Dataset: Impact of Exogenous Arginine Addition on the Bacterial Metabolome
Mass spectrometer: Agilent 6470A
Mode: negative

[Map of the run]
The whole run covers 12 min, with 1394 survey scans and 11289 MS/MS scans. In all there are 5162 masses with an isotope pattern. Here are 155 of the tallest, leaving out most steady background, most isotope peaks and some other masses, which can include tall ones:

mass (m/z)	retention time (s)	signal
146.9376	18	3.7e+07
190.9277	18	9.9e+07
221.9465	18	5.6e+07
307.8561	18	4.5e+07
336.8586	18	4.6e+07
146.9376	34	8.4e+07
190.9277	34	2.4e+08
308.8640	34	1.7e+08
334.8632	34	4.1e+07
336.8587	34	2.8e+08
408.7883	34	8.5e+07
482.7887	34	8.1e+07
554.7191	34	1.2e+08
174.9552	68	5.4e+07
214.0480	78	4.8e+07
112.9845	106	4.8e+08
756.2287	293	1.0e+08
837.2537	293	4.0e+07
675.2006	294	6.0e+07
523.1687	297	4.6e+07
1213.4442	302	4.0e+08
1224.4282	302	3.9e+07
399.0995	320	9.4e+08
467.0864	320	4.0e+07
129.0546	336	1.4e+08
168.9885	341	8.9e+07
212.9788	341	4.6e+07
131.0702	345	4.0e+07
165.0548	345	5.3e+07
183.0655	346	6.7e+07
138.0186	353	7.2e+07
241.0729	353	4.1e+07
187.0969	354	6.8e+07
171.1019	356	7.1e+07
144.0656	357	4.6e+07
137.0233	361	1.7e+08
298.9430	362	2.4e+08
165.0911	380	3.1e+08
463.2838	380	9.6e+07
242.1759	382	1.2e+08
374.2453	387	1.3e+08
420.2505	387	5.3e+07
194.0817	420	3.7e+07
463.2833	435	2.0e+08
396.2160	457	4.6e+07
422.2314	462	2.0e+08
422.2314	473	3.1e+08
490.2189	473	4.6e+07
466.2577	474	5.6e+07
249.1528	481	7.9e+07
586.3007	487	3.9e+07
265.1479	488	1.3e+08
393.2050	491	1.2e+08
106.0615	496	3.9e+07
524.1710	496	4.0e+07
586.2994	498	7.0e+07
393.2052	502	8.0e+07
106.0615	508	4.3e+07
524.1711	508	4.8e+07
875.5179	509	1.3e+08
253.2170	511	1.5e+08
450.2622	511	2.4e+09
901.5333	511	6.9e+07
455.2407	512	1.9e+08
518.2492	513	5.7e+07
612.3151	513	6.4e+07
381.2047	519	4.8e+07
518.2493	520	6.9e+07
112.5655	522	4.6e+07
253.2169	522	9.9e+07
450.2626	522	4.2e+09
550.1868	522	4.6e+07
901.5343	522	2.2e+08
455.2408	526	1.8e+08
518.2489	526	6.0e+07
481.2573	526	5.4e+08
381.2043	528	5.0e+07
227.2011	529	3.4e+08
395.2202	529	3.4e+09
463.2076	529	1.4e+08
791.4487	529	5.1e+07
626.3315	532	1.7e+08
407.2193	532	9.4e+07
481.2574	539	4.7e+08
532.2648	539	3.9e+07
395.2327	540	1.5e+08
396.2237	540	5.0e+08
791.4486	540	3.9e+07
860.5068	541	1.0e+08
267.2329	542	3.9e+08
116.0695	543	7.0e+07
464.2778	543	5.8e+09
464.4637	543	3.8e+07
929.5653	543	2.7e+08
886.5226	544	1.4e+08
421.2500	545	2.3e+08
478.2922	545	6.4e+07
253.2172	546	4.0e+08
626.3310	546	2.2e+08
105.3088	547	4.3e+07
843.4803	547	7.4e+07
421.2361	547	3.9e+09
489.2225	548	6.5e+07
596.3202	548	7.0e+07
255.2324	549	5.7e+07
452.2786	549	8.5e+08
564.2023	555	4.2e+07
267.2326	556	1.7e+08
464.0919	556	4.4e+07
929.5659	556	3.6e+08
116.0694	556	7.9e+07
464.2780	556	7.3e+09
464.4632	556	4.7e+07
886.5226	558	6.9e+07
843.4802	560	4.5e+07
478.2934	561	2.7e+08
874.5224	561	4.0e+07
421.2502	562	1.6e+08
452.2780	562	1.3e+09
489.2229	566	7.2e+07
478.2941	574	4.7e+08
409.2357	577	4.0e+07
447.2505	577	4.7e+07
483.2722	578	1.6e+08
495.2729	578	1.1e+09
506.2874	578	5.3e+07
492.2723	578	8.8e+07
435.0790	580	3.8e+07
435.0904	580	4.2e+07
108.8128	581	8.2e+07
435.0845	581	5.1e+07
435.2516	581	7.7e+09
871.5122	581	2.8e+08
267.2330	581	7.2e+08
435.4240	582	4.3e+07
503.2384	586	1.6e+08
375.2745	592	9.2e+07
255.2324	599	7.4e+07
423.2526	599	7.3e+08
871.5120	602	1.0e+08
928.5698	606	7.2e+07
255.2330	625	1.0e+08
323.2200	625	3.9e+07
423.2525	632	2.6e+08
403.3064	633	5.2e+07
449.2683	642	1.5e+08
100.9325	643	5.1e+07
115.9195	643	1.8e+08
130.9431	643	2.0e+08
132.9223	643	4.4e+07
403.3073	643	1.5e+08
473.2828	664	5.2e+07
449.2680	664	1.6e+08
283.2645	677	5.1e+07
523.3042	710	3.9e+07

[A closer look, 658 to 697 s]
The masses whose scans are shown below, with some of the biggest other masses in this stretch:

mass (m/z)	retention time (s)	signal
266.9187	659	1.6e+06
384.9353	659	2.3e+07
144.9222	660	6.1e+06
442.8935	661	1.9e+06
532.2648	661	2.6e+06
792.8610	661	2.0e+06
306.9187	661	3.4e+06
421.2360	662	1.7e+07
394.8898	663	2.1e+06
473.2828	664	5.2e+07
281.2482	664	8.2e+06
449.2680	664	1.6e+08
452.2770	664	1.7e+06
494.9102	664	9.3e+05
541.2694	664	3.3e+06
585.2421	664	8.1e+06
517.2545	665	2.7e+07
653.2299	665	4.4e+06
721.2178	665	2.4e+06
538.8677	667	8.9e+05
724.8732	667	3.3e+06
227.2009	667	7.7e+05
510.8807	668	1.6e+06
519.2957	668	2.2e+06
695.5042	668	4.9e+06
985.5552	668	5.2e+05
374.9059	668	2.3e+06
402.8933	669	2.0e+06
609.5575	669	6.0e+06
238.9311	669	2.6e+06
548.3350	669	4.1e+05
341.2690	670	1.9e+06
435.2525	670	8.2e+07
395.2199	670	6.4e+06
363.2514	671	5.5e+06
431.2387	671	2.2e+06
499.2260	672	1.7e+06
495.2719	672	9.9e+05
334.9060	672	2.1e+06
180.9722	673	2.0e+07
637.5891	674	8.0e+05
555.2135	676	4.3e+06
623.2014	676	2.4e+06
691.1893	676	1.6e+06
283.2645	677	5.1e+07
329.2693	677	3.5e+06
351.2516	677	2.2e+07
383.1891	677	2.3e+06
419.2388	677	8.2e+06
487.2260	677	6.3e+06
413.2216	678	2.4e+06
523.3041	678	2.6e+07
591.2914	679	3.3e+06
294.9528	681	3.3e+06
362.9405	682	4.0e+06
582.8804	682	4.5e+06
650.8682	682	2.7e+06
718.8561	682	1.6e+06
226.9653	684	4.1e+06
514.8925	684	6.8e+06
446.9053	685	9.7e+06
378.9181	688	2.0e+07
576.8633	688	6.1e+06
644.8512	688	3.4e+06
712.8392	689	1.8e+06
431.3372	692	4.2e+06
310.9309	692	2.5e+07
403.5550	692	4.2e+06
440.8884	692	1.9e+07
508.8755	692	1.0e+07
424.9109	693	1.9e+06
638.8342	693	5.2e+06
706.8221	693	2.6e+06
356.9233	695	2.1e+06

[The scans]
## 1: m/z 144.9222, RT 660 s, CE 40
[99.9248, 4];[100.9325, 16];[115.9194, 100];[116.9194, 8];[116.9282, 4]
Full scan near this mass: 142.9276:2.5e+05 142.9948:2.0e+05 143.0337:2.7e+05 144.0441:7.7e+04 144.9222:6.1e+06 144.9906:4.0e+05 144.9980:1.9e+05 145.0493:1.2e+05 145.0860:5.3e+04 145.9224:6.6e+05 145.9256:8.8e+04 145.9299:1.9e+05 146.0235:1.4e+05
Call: Likely inorganic or metal-containing ion. Confidence 0.80.

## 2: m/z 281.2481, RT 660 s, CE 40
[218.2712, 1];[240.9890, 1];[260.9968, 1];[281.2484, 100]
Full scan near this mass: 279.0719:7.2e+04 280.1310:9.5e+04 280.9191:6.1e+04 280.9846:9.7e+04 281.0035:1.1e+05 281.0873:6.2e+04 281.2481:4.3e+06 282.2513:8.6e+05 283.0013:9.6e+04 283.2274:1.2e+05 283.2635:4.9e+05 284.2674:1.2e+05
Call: The ion is C18H33O2-. A better scan would help confirm this.

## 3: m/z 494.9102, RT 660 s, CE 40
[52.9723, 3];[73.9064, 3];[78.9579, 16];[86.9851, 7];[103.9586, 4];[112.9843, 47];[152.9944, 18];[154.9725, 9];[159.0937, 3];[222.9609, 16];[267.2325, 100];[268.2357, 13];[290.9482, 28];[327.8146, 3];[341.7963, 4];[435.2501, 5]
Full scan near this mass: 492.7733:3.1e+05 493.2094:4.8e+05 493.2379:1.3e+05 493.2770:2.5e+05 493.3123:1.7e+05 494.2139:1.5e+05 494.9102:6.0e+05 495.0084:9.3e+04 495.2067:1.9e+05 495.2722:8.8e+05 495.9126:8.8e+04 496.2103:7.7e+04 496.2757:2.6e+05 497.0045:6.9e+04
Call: Likely inorganic or metal-containing ion. Confidence 0.80. The spectrum may be mixed.

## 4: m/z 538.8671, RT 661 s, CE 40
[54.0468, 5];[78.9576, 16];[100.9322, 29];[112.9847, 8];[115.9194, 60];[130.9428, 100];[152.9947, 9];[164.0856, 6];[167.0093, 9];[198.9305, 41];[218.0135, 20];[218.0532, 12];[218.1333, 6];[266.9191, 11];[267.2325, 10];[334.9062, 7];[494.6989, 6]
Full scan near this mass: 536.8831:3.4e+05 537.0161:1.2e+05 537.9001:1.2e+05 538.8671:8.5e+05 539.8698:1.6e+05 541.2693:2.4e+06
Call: Likely inorganic or metal-containing ion. Confidence 0.80.

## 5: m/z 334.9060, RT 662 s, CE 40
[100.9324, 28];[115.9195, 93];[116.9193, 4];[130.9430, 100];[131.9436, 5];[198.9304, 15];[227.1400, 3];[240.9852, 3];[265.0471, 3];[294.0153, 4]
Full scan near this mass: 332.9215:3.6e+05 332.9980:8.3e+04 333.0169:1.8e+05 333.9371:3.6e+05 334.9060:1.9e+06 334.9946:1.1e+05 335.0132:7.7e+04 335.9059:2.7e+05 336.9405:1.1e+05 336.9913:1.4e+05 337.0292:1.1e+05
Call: Likely inorganic or metal-containing ion. Confidence 0.80.

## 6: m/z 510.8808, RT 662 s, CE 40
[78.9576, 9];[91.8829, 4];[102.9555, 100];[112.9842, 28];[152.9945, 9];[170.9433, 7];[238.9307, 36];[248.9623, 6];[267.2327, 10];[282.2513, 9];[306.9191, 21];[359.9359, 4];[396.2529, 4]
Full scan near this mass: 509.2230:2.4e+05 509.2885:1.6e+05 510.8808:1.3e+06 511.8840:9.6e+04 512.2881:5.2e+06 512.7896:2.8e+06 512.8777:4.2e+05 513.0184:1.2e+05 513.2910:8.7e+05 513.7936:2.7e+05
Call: Likely inorganic or metal-containing ion. Confidence 0.80.

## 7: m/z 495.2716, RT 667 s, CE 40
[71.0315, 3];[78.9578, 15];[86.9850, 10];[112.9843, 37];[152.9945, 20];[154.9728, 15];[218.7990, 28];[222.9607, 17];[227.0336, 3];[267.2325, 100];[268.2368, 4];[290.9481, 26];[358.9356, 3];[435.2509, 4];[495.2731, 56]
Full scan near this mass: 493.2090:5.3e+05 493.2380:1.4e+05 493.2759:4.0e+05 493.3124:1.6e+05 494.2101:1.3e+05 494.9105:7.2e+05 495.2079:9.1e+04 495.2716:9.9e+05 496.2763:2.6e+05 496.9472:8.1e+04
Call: LPG 17:1, C23H45O9P, [M-H]-; lysophosphatidylglycerol by its class-specific fragments.
Peaks:
78.9578 = O3P-
152.9945 = C3H6O5P-
267.2325 = C17H31O2-
435.2509 = C21H40O7P-
495.2731 = C23H44O9P- precursor

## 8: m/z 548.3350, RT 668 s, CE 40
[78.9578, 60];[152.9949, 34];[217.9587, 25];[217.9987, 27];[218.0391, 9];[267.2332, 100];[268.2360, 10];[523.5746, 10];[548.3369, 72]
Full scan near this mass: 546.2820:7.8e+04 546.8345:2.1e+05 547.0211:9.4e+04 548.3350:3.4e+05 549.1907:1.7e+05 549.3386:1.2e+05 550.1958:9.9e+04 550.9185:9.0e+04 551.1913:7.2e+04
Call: Tentative composition C27H51NO8P-. Confidence 0.74.
Chance of each structure for C27H52NO8P [M-H]-:
CCCCCCCC=CCCCCCCCC(=O)OCC(O)COP(=O)(O)OCCNC(=O)CCCC: 0.30
CCCCCCCCC=CCCCCCCCCCC(=O)NCCOP(=O)(O)OCC(O)COC(C)=O: 0.04
other: 0.66
Peaks:
78.9578 = O3P-
152.9949 = C3H6O5P-
267.2332 = C17H31O2-
548.3369 = C27H51NO8P- precursor

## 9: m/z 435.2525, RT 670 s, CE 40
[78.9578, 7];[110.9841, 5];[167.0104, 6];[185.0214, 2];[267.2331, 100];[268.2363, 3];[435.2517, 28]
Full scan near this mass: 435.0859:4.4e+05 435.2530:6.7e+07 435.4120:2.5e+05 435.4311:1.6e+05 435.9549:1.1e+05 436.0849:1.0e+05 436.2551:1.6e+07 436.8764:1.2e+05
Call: [M-H]- of LPA 18:1, C21H41O7P. Confidence 0.94.
Peaks:
78.9578 = O3P-
110.9841 = CH4O4P-
167.0104 = C4H8O5P-
267.2331 = C17H31O2-
435.2517 = C21H40O7P- precursor

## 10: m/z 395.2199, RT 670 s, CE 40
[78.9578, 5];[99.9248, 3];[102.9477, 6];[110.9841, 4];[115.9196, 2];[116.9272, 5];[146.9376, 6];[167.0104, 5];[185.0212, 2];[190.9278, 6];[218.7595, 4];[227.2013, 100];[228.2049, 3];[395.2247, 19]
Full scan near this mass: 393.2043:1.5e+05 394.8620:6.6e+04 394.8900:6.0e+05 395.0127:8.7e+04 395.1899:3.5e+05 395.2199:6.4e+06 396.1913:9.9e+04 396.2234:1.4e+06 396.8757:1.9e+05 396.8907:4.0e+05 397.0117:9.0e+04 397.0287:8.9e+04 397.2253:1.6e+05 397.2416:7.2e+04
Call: Ion C18H36O7P-, likely [M-H]- of C18H37O7P; structure open. Confidence 0.97. Likely class: Glycerophospholipids.
Chance of each structure for C18H37O7P [M-H]-:
CCCCCCCCCCCCCC(=O)OCC(O)COP(=O)(O)OC (in silico): 0.14
(2-methoxy-3-phosphonooxypropyl) tetradecanoate, CCCCCCCCCCCCCC(=O)OCC(COP(=O)(O)O)OC: 0.05
CCCCCCCCCCCCCC(=O)OC(CO)COP(=O)(O)OC (in silico): 0.04
other: 0.77
Peaks:
78.9578 = O3P-
110.9841 = CH4O4P-
167.0104 = C4H8O5P-
227.2013 = C14H27O2-

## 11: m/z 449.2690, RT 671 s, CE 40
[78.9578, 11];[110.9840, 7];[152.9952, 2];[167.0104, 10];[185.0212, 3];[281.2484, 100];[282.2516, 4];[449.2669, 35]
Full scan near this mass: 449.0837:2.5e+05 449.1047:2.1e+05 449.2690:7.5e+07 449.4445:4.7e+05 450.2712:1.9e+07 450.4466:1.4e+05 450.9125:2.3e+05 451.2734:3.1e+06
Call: Ion C22H42O7P-, likely [M-H]- of C22H43O7P; structure open. Confidence 0.98. Likely class: Glycerophospholipids.
Chance of each structure for C22H43O7P [M-H]-:
CCCCCCCCC=CCCCCCCCC(=O)OCC(O)COP(=O)(O)OC: 0.47
CCCCCCCCC=CCCCCCCCC(=O)OC(CO)COP(=O)(O)OC: 0.17
(2-methoxy-3-phosphonooxypropyl) (Z)-octadec-9-enoate, CCCCCCCCC=CCCCCCCCC(=O)OCC(COP(=O)(O)O)OC: 0.04
other: 0.32
Peaks:
78.9578 = O3P-
110.9840 = CH4O4P-
167.0104 = C4H8O5P-
281.2484 = C18H33O2-
449.2669 = C22H42O7P- precursor

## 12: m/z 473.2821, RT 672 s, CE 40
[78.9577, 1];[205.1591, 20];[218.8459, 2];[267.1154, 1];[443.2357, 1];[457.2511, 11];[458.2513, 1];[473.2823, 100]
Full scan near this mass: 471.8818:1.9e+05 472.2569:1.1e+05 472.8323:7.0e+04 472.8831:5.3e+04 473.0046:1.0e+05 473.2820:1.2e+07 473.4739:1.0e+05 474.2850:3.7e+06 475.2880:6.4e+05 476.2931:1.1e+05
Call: Ion C28H42O4P-, likely [M-H]- of C28H43O4P; structure open. Confidence 0.99.
Chance of each structure for C28H43O4P [M-H]-:
bis(2,4-ditert-butylphenyl) hydrogen phosphate, CC(C)(C)c1ccc(OP(=O)(O)Oc2ccc(C(C)(C)C)cc2C(C)(C)C)c(C(C)(C)C)c1: 0.44
bis(3,5-ditert-butyl-4-hydroxyphenyl)phosphinic acid, CC(C)(C)c1cc(P(=O)(O)c2cc(C(C)(C)C)c(O)c(C(C)(C)C)c2)cc(C(C)(C)C)c1O: 0.11
bis(3,5-ditert-butylphenyl) hydrogen phosphate, CC(C)(C)c1cc(OP(=O)(O)Oc2cc(C(C)(C)C)cc(C(C)(C)C)c2)cc(C(C)(C)C)c1: 0.04
other: 0.41
Peaks:
78.9577 = O3P-
205.1591 = C14H21O-
267.1154 = C14H20O3P-
443.2357 = C26H36O4P-
457.2511 = C27H38O4P-
473.2823 = C28H42O4P- precursor

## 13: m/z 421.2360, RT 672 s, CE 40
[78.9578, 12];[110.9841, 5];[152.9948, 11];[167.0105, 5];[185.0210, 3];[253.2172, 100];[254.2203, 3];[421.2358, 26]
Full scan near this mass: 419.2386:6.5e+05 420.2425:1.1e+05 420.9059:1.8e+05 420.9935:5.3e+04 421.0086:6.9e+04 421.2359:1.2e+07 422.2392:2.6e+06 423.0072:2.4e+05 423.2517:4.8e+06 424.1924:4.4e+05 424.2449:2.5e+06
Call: Ion C20H38O7P-, likely [M-H]- of C20H39O7P; structure open. Confidence 0.97. Likely class: Glycerophospholipids.
Chance of each structure for C20H39O7P [M-H]-:
CCCCCCC=CCCCCCCCC(=O)OCC(O)COP(=O)(O)OC (in silico): 0.17
CCCCCCC=CCCCCCCCC(=O)OC(CO)COP(=O)(O)OC (in silico): 0.04
other: 0.79
Peaks:
78.9578 = O3P-
110.9841 = CH4O4P-
152.9948 = C3H6O5P-
167.0105 = C4H8O5P-
253.2172 = C16H29O2-
421.2358 = C20H38O7P- precursor

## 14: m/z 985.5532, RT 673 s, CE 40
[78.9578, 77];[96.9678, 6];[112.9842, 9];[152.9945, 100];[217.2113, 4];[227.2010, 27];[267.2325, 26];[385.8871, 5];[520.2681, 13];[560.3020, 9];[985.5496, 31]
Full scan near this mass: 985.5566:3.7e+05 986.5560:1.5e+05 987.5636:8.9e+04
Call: [2M-H]- of C23H44NO8P; a weak lead is CCCCCCC=CCCCCCCCC(=O)OCC(O)COP(=O)(O)OCCNC(C)=O or something close to it. Confidence 0.51. Likely class: Glycerophospholipids. Another ion of the same compound would help confirm this.
Peaks:
78.9578 = O3P-
152.9945 = C3H6O5P-
227.2010 = C14H27O2-
267.2325 = C17H31O2-
985.5496 = C46H87N2O16P2- precursor

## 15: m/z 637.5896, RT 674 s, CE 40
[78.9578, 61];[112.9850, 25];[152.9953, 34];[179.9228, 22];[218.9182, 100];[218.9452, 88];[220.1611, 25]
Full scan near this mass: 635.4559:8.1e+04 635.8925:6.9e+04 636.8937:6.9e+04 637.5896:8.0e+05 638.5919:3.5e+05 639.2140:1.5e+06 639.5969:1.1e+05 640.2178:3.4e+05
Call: Likely inorganic or metal-containing ion. Confidence 0.65.

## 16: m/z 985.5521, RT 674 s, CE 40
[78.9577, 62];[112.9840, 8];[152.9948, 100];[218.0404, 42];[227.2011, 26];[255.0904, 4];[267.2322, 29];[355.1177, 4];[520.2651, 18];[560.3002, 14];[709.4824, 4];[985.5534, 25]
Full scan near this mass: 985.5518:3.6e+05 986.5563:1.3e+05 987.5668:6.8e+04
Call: Ion C46H87N2O16P2-, likely [2M-H]- of C23H44NO8P; structure open. Confidence 0.87. Likely class: Glycerophospholipids. Another ion of the same compound would help confirm this.
Peaks:
78.9577 = O3P-
152.9948 = C3H6O5P-
227.2011 = C14H27O2-
267.2322 = C17H31O2-
985.5534 = C46H87N2O16P2- precursor

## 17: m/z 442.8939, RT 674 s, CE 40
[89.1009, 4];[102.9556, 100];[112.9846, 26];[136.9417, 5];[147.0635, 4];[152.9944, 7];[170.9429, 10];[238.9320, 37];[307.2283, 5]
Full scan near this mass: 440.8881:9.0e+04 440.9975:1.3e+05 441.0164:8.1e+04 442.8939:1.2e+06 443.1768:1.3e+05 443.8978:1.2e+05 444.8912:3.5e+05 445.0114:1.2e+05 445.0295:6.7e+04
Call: Likely inorganic or metal-containing ion. Confidence 0.80.

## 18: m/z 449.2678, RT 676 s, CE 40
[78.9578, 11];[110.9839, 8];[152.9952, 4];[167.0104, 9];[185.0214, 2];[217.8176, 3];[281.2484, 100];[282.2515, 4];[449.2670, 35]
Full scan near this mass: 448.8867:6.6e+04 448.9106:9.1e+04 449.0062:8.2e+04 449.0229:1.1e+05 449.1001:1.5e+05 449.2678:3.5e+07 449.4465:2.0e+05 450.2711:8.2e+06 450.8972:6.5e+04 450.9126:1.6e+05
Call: Ion C22H42O7P-, likely [M-H]- of C22H43O7P; structure open. Confidence 0.99. Likely class: Glycerophospholipids.
Chance of each structure for C22H43O7P [M-H]-:
CCCCCCCCC=CCCCCCCCC(=O)OCC(O)COP(=O)(O)OC: 0.52
(2-methoxy-3-phosphonooxypropyl) (Z)-octadec-9-enoate, CCCCCCCCC=CCCCCCCCC(=O)OCC(COP(=O)(O)O)OC: 0.07
CCCCCCCCC=CCCCCCCCC(=O)OC(CO)COP(=O)(O)OC: 0.05
other: 0.36
Peaks:
78.9578 = O3P-
110.9839 = CH4O4P-
167.0104 = C4H8O5P-
281.2484 = C18H33O2-
449.2670 = C22H42O7P- precursor

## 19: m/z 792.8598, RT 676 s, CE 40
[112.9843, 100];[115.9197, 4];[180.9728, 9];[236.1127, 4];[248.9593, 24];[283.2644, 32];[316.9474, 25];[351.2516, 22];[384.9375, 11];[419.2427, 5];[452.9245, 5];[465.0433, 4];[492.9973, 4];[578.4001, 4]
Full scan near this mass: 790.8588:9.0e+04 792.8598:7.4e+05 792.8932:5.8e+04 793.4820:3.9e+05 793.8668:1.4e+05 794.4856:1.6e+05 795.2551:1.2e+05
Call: Reads as salt cluster ion (C12H8O20F6Na9-). Confidence 0.64.

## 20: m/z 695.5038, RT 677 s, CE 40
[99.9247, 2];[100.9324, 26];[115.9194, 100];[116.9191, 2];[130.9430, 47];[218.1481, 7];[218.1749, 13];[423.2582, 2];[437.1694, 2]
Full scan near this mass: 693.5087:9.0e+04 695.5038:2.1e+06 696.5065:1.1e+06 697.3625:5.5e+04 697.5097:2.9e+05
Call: Likely inorganic or metal-containing ion. Confidence 0.80.

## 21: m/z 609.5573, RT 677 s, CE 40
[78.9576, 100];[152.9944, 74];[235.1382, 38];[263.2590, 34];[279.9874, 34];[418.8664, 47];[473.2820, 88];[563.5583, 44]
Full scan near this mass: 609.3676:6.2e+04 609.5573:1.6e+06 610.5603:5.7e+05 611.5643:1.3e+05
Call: Tentative composition C37H73N2O4-. Much of the strong signal is not assigned to this ion.

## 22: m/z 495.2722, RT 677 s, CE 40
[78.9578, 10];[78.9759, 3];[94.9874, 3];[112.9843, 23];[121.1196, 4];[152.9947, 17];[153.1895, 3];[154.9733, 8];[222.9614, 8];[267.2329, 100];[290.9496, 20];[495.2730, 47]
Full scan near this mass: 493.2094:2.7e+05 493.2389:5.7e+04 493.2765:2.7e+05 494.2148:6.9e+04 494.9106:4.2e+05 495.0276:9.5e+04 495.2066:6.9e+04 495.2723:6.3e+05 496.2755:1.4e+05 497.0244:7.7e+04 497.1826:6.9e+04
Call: The ion is C23H44O9P-. Confidence 0.97.
Peaks:
78.9578 = O3P-
152.9947 = C3H6O5P-
154.9733 = C2H4O6P-
267.2329 = C17H31O2-
495.2730 = C23H44O9P- precursor

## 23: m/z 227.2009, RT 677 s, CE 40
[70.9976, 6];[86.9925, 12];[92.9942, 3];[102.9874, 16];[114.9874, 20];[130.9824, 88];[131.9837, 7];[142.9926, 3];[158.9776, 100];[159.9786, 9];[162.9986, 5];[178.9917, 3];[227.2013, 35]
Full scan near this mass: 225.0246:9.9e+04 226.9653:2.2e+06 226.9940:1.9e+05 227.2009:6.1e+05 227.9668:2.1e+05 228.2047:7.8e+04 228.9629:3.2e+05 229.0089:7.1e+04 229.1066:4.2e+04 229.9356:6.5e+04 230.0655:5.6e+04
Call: The ion is C14H27O2-. Possibly formed in the source. Much of the strong signal is not assigned to this ion. The spectrum may be mixed.

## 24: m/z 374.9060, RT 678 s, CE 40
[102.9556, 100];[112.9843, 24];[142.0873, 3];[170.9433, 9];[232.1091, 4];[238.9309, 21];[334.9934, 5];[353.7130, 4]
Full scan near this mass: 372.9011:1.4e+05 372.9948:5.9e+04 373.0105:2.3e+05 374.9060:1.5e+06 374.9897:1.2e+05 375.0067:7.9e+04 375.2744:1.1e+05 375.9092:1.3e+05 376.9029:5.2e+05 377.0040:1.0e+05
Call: Reads as salt cluster ion (C5H5O10ClNa5-). Confidence 0.97.

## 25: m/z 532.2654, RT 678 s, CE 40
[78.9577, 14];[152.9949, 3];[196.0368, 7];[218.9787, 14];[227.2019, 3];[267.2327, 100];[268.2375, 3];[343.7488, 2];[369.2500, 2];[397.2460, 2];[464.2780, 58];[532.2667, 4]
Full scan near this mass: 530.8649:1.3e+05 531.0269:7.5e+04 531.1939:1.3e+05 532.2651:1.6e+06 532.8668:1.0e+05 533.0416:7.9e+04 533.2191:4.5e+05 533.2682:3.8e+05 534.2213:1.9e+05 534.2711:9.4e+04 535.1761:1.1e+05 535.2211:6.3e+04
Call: Tentative formulas, best first: C25H43NO9P-, score 0.50.

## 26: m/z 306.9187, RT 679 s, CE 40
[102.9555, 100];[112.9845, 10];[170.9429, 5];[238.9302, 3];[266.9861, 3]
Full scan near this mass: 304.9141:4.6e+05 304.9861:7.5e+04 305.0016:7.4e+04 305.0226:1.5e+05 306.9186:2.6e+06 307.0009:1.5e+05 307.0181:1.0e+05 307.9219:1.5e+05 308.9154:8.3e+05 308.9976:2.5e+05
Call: Likely inorganic or metal-containing ion. Confidence 0.80.

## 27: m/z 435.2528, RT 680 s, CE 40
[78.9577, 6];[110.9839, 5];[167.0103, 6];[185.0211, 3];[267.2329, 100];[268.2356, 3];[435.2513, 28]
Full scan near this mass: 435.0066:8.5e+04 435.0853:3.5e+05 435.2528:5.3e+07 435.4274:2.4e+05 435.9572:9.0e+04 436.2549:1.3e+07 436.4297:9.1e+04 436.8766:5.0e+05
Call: [M-H]- of LPA 18:1, C21H41O7P. Confidence 0.94.
Peaks:
78.9577 = O3P-
110.9839 = CH4O4P-
167.0103 = C4H8O5P-
267.2329 = C17H31O2-
435.2513 = C21H40O7P- precursor

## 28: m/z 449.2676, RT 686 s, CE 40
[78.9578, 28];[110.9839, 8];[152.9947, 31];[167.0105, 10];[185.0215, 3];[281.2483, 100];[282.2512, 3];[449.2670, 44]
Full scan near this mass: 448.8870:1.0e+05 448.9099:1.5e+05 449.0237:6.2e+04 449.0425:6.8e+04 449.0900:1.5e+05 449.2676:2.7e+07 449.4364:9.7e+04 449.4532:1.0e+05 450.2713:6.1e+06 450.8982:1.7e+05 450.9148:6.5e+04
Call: Ion C22H42O7P-, likely [M-H]- of C22H43O7P; structure open. Confidence 0.99. Likely class: Glycerophospholipids.
Chance of each structure for C22H43O7P [M-H]-:
CCCCCCCCC=CCCCCCCCC(=O)OCC(O)COP(=O)(O)OC: 0.52
(2-methoxy-3-phosphonooxypropyl) (Z)-octadec-9-enoate, CCCCCCCCC=CCCCCCCCC(=O)OCC(COP(=O)(O)O)OC: 0.07
CCCCCCCCC=CCCCCCCCC(=O)OC(CO)COP(=O)(O)OC: 0.05
other: 0.36
Peaks:
78.9578 = O3P-
110.9839 = CH4O4P-
152.9947 = C3H6O5P-
167.0105 = C4H8O5P-
281.2483 = C18H33O2-
449.2670 = C22H42O7P- precursor

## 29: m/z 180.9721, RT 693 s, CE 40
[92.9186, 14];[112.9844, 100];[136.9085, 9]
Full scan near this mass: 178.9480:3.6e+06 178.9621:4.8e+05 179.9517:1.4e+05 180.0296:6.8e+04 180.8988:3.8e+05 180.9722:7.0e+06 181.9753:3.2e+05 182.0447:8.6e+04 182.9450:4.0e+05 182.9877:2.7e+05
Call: Likely inorganic or metal-containing ion. Confidence 0.80.

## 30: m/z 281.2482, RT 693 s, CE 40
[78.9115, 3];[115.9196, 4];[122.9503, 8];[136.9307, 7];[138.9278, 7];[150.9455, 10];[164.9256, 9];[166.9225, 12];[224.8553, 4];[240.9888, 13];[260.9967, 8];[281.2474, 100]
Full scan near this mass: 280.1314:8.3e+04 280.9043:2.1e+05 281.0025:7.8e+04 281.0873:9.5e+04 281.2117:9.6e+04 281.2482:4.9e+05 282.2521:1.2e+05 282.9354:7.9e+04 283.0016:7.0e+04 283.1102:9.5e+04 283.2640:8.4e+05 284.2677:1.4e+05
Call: This mass peaks at the same time as that of scan 11, which has this ion among its fragments, so it may be a piece broken off in the ion source. Without that clue: The ion is C18H33O2-.

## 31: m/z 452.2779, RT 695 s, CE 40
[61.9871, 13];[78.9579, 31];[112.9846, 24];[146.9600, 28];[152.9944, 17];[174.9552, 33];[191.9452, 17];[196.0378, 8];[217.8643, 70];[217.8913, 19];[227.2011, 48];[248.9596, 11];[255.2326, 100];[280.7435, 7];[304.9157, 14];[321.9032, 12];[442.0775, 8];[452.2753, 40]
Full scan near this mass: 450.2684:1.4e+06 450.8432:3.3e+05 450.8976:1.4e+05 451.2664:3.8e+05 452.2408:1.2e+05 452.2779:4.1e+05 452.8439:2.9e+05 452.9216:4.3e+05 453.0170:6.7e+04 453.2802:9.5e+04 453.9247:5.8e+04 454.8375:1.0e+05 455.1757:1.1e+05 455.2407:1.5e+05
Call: The ion is C21H43NO7P-. The spectrum may be mixed.

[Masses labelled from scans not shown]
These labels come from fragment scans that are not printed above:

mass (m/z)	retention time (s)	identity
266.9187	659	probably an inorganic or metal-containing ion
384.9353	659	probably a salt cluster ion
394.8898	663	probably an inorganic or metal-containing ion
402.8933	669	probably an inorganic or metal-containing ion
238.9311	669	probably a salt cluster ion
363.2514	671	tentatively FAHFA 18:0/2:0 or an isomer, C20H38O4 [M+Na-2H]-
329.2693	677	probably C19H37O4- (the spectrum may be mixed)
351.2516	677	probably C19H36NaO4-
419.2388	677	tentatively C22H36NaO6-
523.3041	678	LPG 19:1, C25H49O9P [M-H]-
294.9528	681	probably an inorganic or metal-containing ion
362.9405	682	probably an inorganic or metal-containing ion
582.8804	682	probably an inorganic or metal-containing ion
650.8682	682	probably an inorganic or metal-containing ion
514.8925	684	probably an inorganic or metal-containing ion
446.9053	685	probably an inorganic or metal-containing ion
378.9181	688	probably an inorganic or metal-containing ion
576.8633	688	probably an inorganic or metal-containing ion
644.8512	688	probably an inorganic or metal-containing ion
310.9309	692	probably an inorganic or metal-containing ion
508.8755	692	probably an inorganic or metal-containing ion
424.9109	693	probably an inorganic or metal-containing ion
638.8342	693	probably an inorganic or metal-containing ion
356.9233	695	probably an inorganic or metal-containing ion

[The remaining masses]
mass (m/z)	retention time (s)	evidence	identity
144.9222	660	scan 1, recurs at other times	probably an inorganic or metal-containing ion (perhaps background, or a peak's tail)
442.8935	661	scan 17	probably an inorganic or metal-containing ion
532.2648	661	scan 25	not assigned
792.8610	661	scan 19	probably a salt cluster ion
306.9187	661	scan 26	probably an inorganic or metal-containing ion
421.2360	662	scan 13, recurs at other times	probably C20H39O7P [M-H]- (perhaps background, or a peak's tail)
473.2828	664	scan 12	probably C28H43O4P [M-H]-
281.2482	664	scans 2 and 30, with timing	C18H33O2-, probably an in-source fragment of the molecule that gives 449.2680 (C22H43O7P)
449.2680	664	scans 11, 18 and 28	probably C22H43O7P [M-H]-
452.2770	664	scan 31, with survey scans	probably an isotope peak of 449.2680, and not the ion that its scan alone suggests
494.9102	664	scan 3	probably an inorganic or metal-containing ion
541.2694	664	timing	probably [M-H+HCOONa]- of the molecule that gives 473.2828 (C28H43O4P)
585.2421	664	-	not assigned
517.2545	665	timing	probably [M-H+HCOONa]- of the molecule that gives 449.2680 (C22H43O7P)
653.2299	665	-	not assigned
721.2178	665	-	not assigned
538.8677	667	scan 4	probably an inorganic or metal-containing ion
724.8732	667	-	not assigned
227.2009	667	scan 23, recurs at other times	probably C14H27O2- (the spectrum may be mixed) (perhaps background, or a peak's tail)
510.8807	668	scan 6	probably an inorganic or metal-containing ion
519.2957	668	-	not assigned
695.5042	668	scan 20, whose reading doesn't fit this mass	not assigned
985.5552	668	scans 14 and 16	tentatively CCCCCCC=CCCCCCCCC(=O)OCC(O)COP(=O)(O)OCCNC(C)=O or an isomer, C23H44NO8P [2M-H]-
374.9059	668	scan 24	probably a salt cluster ion
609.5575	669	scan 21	tentatively C37H73N2O4- (the spectrum may be mixed)
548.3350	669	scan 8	tentatively C27H51NO8P-
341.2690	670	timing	probably [M-H]- of the molecule that gives 363.2514 (tentatively FAHFA 18:0/2:0 or an isomer)
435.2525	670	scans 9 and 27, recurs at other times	LPA 18:1, C21H41O7P [M-H]- (perhaps background, or a peak's tail)
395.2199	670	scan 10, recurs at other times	probably C18H37O7P [M-H]- (perhaps background, or a peak's tail)
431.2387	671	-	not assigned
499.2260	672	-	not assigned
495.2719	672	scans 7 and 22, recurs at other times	LPG 17:1, C23H45O9P [M-H]- (perhaps background, or a peak's tail)
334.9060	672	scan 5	probably an inorganic or metal-containing ion
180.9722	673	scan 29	probably an inorganic or metal-containing ion
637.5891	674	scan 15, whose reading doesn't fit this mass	not assigned
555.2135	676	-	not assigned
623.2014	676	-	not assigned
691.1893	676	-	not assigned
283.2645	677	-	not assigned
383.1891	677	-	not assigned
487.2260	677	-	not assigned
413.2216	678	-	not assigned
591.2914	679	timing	probably [M-H+HCOONa]- of the molecule that gives 523.3041 (LPG 19:1)
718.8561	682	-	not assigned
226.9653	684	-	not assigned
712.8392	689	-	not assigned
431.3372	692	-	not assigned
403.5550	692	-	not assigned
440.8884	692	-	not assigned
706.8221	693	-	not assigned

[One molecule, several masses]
- At 664 s, 2 masses probably come from one molecule, C28H43O4P: 473.2828 [M-H]- and 541.2694 [M-H+HCOONa]-.
- At 664 s, 3 masses probably come from one molecule, C22H43O7P: 449.2680 [M-H]-, 517.2545 [M-H+HCOONa]- and 281.2482 fragment.
- At 671 s, 2 masses probably come from one molecule, tentatively FAHFA 18:0/2:0 or an isomer (C20H38O4): 363.2514 [M+Na-2H]- and 341.2690 [M-H]-.
- At 678 s, 2 masses probably come from one molecule, LPG 19:1 (C25H49O9P): 523.3041 [M-H]- and 591.2914 [M-H+HCOONa]-.